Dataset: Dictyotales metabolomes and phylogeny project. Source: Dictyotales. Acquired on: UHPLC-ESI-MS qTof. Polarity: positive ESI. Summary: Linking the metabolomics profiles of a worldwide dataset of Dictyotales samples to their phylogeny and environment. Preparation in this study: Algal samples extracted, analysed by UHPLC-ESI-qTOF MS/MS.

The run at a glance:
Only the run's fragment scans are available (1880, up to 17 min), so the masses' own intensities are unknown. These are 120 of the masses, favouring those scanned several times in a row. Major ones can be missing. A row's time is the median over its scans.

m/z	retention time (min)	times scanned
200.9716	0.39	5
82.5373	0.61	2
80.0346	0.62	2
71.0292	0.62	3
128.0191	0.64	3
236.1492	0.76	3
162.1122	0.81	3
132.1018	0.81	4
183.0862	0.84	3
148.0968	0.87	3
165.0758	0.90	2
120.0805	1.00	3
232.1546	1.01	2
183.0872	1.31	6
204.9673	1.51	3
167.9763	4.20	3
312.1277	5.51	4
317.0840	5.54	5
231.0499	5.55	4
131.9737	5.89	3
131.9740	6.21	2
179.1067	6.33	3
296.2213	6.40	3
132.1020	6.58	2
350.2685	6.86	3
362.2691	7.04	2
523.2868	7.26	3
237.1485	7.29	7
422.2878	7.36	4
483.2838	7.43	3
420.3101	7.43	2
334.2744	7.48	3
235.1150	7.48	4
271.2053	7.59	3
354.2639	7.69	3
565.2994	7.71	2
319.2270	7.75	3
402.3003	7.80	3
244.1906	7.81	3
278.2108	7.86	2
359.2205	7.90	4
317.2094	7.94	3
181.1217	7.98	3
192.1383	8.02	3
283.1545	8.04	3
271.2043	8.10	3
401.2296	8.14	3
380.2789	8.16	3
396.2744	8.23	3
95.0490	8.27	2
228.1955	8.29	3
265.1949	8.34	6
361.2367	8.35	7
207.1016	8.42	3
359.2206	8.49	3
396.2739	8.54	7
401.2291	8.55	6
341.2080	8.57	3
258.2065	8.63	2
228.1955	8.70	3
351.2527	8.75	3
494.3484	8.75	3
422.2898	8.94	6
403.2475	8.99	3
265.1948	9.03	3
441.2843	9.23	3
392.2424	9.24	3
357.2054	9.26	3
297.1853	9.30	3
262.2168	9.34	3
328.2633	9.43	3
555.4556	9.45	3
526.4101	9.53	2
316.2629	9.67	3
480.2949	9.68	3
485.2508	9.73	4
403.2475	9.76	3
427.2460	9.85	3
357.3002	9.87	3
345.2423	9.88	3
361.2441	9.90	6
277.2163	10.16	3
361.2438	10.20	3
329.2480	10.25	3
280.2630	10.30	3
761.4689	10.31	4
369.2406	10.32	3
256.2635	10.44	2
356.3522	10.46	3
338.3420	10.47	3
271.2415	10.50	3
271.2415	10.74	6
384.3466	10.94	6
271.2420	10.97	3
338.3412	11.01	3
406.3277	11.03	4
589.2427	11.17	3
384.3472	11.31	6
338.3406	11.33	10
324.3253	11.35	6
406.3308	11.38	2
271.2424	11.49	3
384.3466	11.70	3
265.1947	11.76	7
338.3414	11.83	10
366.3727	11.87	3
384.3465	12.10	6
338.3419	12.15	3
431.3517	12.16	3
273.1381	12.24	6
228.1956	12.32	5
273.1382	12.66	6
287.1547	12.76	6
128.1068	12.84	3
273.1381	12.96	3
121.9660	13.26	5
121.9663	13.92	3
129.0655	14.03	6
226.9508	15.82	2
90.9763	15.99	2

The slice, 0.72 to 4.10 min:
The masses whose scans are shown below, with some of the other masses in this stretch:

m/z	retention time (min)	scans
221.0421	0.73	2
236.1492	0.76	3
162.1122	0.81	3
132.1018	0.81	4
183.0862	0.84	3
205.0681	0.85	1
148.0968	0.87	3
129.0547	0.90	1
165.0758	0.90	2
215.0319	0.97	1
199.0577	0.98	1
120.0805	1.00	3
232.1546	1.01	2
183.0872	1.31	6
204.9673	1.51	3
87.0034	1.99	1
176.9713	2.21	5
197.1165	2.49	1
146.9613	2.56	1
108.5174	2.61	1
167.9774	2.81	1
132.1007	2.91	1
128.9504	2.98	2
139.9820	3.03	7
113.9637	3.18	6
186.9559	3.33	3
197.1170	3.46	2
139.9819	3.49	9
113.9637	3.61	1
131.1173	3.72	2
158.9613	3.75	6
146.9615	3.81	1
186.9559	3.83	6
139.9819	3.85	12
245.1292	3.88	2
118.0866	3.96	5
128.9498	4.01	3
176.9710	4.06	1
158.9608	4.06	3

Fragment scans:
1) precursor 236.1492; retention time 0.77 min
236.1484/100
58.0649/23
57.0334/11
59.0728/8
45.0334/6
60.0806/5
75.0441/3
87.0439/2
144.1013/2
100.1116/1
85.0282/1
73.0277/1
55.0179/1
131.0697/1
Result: Ion formula C10H22NO5+; adduct and structure open. Estimated probability 1.00.
Fragment ions:
236.1484 = precursor
144.1013 = C7H14NO2+ (C3H8O3 lost)
100.1116 = C6H14N+
87.0439 = C4H7O2+
85.0282 = C4H5O2+
75.0441 = C3H7O2+
60.0806 = C3H10N+
58.0649 = C3H8N+
57.0334 = C3H5O+
45.0334 = C2H5O+
Structure candidates for C10H22NO5 [M]+, most likely first:
15% COC1OC(C[N+](C)(C)C)C(O)C(O)C1O
12% COC1OC(CO)C(O)C(O)C1[N+](C)(C)C
4% C[N+](C)(C)CC(O)CC(=O)OCC(O)CO (in silico)
69% other

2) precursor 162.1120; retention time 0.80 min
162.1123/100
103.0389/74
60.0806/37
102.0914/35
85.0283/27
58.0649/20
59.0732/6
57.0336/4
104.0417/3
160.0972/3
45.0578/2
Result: Level 2: Carnitine | C7H15NO3 | [M+H]+ | C[N+](C)(C)CC(O)CC(=O)[O-]. (Organic nitrogen compounds > Organonitrogen compounds).
Fragment ions:
162.1123 = precursor
103.0389 = C4H7O3+ (C3H9N lost)
102.0914 = C5H12NO+ (C2H4O2 lost)
85.0283 = C4H5O2+ acylcarnitine marker
60.0806 = C3H10N+ protonated trimethylamine
58.0649 = C3H8N+ dimethyliminium
57.0336 = C3H5O+

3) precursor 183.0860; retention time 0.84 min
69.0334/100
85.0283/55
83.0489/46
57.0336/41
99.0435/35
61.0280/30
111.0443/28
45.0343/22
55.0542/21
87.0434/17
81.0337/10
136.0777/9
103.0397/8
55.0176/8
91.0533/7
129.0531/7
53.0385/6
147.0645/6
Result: [M+H]+ of C6H14O6. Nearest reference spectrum Mannitol, OCC(O)C(O)C(O)C(O)CO; the fit is partial, so an isomer is as likely. Compound class: Organooxygen compounds.
Fragment ions:
147.0645 = C6H11O4+ (2 H2O lost)
111.0443 = C6H7O2+
103.0397 = C4H7O3+
99.0435 = C5H7O2+
87.0434 = C4H7O2+
85.0283 = C4H5O2+
83.0489 = C5H7O+
81.0337 = C5H5O+
69.0334 = C4H5O+
61.0280 = C2H5O2+
57.0336 = C3H5O+
55.0542 = C4H7+
55.0176 = C3H3O+
53.0385 = C4H5+

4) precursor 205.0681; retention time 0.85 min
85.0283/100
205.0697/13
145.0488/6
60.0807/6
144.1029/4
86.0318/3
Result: Comes out with scan 3, and together they fit one molecule, C6H14O6, as [M+H]+ there and [M+Na]+ here. [M+Na]+ of C6H14O6; probably Mannitol, OCC(O)C(O)C(O)C(O)CO or a near isomer. Estimated probability 0.85. Class: Organooxygen compounds.
Fragment ions:
205.0697 = precursor
145.0488 = C6H9O4+
85.0283 = C4H5O2+

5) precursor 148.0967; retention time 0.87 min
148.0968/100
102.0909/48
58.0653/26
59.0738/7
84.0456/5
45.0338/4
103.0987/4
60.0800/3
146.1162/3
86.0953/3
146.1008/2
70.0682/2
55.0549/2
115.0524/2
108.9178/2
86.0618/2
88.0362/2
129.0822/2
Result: Ion formula C6H14NO3+; adduct and structure open. Estimated probability 1.00.
Fragment ions:
148.0968 = precursor
102.0909 = C5H12NO+ (CH2O2 lost)
86.0953 = C5H12N+ (CH2O3 lost)
60.0800 = C3H10N+ (C3H4O3 lost)
58.0653 = C3H8N+ (C3H6O3 lost)
45.0338 = C2H5O+

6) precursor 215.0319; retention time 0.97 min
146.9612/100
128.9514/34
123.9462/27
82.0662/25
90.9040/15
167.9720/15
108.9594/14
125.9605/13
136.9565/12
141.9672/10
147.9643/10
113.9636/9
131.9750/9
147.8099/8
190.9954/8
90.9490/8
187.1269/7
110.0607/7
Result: Fragments with one fitting formula: 110.0607 C6H8NO+, 82.0662 C5H8N+.

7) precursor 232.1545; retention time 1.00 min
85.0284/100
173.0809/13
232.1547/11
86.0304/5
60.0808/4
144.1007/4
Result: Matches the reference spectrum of CAR 4:0: C11H21NO4, ion [M+H]+. Class: acylcarnitine.
Fragment ions:
232.1547 = precursor
173.0809 = C8H13O4+ (C3H9N lost)
144.1007 = C7H14NO2+ (C4H8O2 lost)
85.0284 = C4H5O2+
60.0808 = C3H10N+

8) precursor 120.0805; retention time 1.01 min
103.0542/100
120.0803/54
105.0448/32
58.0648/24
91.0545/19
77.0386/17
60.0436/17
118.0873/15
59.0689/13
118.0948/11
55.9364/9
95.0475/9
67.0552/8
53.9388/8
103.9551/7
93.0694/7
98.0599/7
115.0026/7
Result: Ion formula C8H10N+; adduct and structure open. Estimated probability 1.00.
Fragment ions:
120.0803 = precursor
103.0542 = C8H7+ (NH3 lost)
93.0694 = C7H9+ (HCN lost)
91.0545 = C7H7+ (CH3N lost)
77.0386 = C6H5+ (C2H5N lost)
67.0552 = C5H7+ (C3H3N lost)

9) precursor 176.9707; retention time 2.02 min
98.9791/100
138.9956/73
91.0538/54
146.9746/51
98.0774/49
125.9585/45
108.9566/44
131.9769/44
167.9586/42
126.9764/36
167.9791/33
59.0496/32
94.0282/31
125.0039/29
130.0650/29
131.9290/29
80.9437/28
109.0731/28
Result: Not annotated.

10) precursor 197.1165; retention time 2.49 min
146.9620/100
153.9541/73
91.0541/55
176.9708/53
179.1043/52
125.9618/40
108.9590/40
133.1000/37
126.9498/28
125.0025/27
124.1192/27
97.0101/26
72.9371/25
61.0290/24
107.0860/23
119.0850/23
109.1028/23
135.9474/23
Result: Tentative composition C11H17O3+. Much of the strong signal is not assigned to this ion.

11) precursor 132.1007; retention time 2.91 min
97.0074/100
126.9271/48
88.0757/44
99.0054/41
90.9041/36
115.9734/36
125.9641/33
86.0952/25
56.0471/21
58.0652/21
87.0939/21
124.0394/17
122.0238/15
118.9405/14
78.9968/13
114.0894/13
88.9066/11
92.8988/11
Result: Tentative composition C6H14NO2+. The call may need more than this one scan. Much of the strong signal is not assigned to this ion.

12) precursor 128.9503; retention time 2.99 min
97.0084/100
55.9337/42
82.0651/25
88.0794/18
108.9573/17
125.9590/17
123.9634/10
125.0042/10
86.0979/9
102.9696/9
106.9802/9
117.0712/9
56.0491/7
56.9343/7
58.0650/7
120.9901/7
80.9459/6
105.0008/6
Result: Tentative composition C2H3Cl2O2+. Much of the strong signal is not assigned to this ion.

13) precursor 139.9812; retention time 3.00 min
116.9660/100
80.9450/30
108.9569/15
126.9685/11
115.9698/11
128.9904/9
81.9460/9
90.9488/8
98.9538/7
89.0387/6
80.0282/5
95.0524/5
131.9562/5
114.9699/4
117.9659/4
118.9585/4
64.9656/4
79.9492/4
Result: Likely inorganic or metal-containing ion. A better scan would help confirm this. Estimated probability 0.74.

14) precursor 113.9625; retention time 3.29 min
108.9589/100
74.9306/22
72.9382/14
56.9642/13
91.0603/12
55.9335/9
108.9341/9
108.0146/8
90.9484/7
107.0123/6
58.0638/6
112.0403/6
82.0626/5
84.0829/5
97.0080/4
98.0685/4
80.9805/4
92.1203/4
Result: Likely inorganic or metal-containing ion. Estimated probability 0.80.

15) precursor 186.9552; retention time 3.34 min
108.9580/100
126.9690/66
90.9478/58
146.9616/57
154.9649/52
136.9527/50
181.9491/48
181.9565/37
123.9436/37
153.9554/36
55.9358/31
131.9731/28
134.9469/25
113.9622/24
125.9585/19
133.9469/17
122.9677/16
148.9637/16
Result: Likely inorganic or metal-containing ion. A better scan would help confirm this. Estimated probability 0.69.

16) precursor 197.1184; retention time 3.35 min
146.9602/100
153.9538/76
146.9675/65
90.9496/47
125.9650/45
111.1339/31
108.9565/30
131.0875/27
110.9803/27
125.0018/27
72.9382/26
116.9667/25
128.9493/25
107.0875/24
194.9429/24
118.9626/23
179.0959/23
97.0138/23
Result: Tentative composition C11H17O3+. A better scan would help confirm this. Much of the strong signal is not assigned to this ion.

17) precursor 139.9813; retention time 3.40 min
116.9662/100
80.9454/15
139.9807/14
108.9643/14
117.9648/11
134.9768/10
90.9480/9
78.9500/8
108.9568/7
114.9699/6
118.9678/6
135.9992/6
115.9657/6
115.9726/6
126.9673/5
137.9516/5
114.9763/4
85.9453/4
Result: Likely inorganic or metal-containing ion. A better scan would help confirm this. Estimated probability 0.78.

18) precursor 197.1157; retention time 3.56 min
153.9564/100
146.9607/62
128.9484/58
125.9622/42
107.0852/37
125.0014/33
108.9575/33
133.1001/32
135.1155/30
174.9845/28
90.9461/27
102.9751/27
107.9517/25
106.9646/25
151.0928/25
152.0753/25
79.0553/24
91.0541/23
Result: Tentative composition C11H17O3+. A better scan would help confirm this. Much of the strong signal is not assigned to this ion.

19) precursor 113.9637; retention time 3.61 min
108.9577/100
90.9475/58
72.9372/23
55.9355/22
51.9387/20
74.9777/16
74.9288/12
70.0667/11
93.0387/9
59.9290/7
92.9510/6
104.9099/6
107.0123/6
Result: Likely inorganic or metal-containing ion. Estimated probability 0.80.

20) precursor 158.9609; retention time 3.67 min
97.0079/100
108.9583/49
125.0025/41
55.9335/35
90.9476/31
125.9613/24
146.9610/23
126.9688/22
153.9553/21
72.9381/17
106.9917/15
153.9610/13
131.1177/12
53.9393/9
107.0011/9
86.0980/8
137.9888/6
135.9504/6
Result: Likely inorganic or metal-containing ion. Estimated probability 0.80.

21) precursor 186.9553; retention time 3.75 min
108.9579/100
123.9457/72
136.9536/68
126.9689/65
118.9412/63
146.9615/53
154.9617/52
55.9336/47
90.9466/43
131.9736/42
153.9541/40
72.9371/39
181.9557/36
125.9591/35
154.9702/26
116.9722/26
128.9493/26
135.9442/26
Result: Likely inorganic or metal-containing ion. Estimated probability 0.80.

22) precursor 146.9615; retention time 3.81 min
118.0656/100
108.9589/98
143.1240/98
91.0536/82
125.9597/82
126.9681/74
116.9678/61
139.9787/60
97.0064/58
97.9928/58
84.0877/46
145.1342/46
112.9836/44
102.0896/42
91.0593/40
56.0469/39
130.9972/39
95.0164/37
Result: Unknown.

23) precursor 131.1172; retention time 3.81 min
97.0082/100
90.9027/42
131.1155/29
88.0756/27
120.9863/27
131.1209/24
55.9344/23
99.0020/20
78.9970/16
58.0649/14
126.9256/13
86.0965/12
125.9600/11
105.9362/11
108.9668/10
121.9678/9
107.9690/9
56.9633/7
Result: Tentative composition C6H15N2O+. Much of the strong signal is not assigned to this ion.

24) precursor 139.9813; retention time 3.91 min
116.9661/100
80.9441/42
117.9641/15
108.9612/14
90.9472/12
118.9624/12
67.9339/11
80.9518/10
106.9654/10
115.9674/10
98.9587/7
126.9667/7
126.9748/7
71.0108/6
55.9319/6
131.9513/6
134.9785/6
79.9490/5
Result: Likely inorganic or metal-containing ion. A better scan would help confirm this. Estimated probability 0.78.

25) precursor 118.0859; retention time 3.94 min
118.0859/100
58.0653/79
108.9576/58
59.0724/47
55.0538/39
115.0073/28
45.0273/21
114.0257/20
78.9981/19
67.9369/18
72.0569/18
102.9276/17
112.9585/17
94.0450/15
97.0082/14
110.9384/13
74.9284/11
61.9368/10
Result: Ion formula C5H12NO2+; adduct and structure open.

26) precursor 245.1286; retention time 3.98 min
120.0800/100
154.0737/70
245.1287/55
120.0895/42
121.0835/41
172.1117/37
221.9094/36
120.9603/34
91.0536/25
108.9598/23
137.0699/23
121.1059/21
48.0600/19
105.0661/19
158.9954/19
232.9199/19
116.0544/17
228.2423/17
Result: Ion formula C14H17N2O2+; adduct and structure open.

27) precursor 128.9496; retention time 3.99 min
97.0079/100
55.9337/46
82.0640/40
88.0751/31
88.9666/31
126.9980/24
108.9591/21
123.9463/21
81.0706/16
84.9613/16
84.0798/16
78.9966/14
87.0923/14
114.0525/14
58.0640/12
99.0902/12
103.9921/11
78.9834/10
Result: Unknown.

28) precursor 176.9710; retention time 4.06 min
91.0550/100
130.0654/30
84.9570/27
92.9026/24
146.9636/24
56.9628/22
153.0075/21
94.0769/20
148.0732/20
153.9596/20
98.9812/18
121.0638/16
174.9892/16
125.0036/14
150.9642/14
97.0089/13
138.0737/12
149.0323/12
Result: Tentative composition CH7O6P2+. Much of the strong signal is not assigned to this ion.

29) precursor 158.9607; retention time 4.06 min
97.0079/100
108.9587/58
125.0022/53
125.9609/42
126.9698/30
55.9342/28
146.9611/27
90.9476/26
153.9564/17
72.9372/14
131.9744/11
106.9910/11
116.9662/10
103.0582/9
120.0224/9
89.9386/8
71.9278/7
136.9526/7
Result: Likely inorganic or metal-containing ion. Estimated probability 0.80.

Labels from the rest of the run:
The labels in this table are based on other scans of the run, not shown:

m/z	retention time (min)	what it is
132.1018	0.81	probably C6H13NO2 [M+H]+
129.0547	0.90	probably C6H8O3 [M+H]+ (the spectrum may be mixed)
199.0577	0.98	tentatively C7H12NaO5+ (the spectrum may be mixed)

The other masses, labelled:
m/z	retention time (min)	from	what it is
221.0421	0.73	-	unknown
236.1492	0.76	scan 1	C10H22NO5+
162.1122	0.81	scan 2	putatively Carnitine, C7H15NO3 [M+H]+
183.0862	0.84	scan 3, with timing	probably [M+H]+ of the molecule that gives 205.0681 (likely Mannitol or an isomer)
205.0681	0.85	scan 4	likely Mannitol or an isomer, C6H14O6 [M+Na]+
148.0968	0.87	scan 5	C6H14NO3+
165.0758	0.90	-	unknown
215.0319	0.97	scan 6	unknown
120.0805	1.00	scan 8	C8H10N+
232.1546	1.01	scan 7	putatively CAR 4:0, C11H21NO4 [M+H]+
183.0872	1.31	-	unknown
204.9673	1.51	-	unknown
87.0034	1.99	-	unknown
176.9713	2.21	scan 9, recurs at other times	unknown (perhaps background, or a peak's tail)
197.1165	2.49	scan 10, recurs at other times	tentatively C11H17O3+ (the spectrum may be mixed) (perhaps background, or a peak's tail)
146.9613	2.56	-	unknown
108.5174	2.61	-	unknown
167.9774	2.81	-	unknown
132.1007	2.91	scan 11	tentatively C6H14NO2+ (the spectrum may be mixed)
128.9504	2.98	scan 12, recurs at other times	tentatively C2H3Cl2O2+ (the spectrum may be mixed) (perhaps background, or a peak's tail)
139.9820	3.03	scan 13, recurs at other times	probably an inorganic or metal-containing ion (perhaps background, or a peak's tail)
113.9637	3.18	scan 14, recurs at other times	probably an inorganic or metal-containing ion (perhaps background, or a peak's tail)
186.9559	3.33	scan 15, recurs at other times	probably an inorganic or metal-containing ion (perhaps background, or a peak's tail)
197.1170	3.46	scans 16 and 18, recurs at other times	tentatively C11H17O3+ (the spectrum may be mixed) (perhaps background, or a peak's tail)
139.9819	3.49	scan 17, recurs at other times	probably an inorganic or metal-containing ion (perhaps background, or a peak's tail)
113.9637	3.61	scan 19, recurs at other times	probably an inorganic or metal-containing ion (perhaps background, or a peak's tail)
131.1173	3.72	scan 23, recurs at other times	tentatively C6H15N2O+ (the spectrum may be mixed) (perhaps background, or a peak's tail)
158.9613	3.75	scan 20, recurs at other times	probably an inorganic or metal-containing ion (perhaps background, or a peak's tail)
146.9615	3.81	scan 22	unknown
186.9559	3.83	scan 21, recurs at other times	probably an inorganic or metal-containing ion (perhaps background, or a peak's tail)
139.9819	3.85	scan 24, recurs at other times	probably an inorganic or metal-containing ion (perhaps background, or a peak's tail)
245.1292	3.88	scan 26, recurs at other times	probably C14H17N2O2+ (perhaps background, or a peak's tail)
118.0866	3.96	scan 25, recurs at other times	probably C5H12NO2+ (perhaps background, or a peak's tail)
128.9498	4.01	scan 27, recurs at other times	unknown (perhaps background, or a peak's tail)
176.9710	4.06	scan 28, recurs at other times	tentatively CH7O6P2+ (the spectrum may be mixed) (perhaps background, or a peak's tail)
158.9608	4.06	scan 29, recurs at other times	probably an inorganic or metal-containing ion (perhaps background, or a peak's tail)

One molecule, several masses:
- At 0.85 min, 2 masses probably come from one molecule, likely Mannitol or an isomer (C6H14O6): 205.0681 [M+Na]+ and 183.0862 [M+H]+.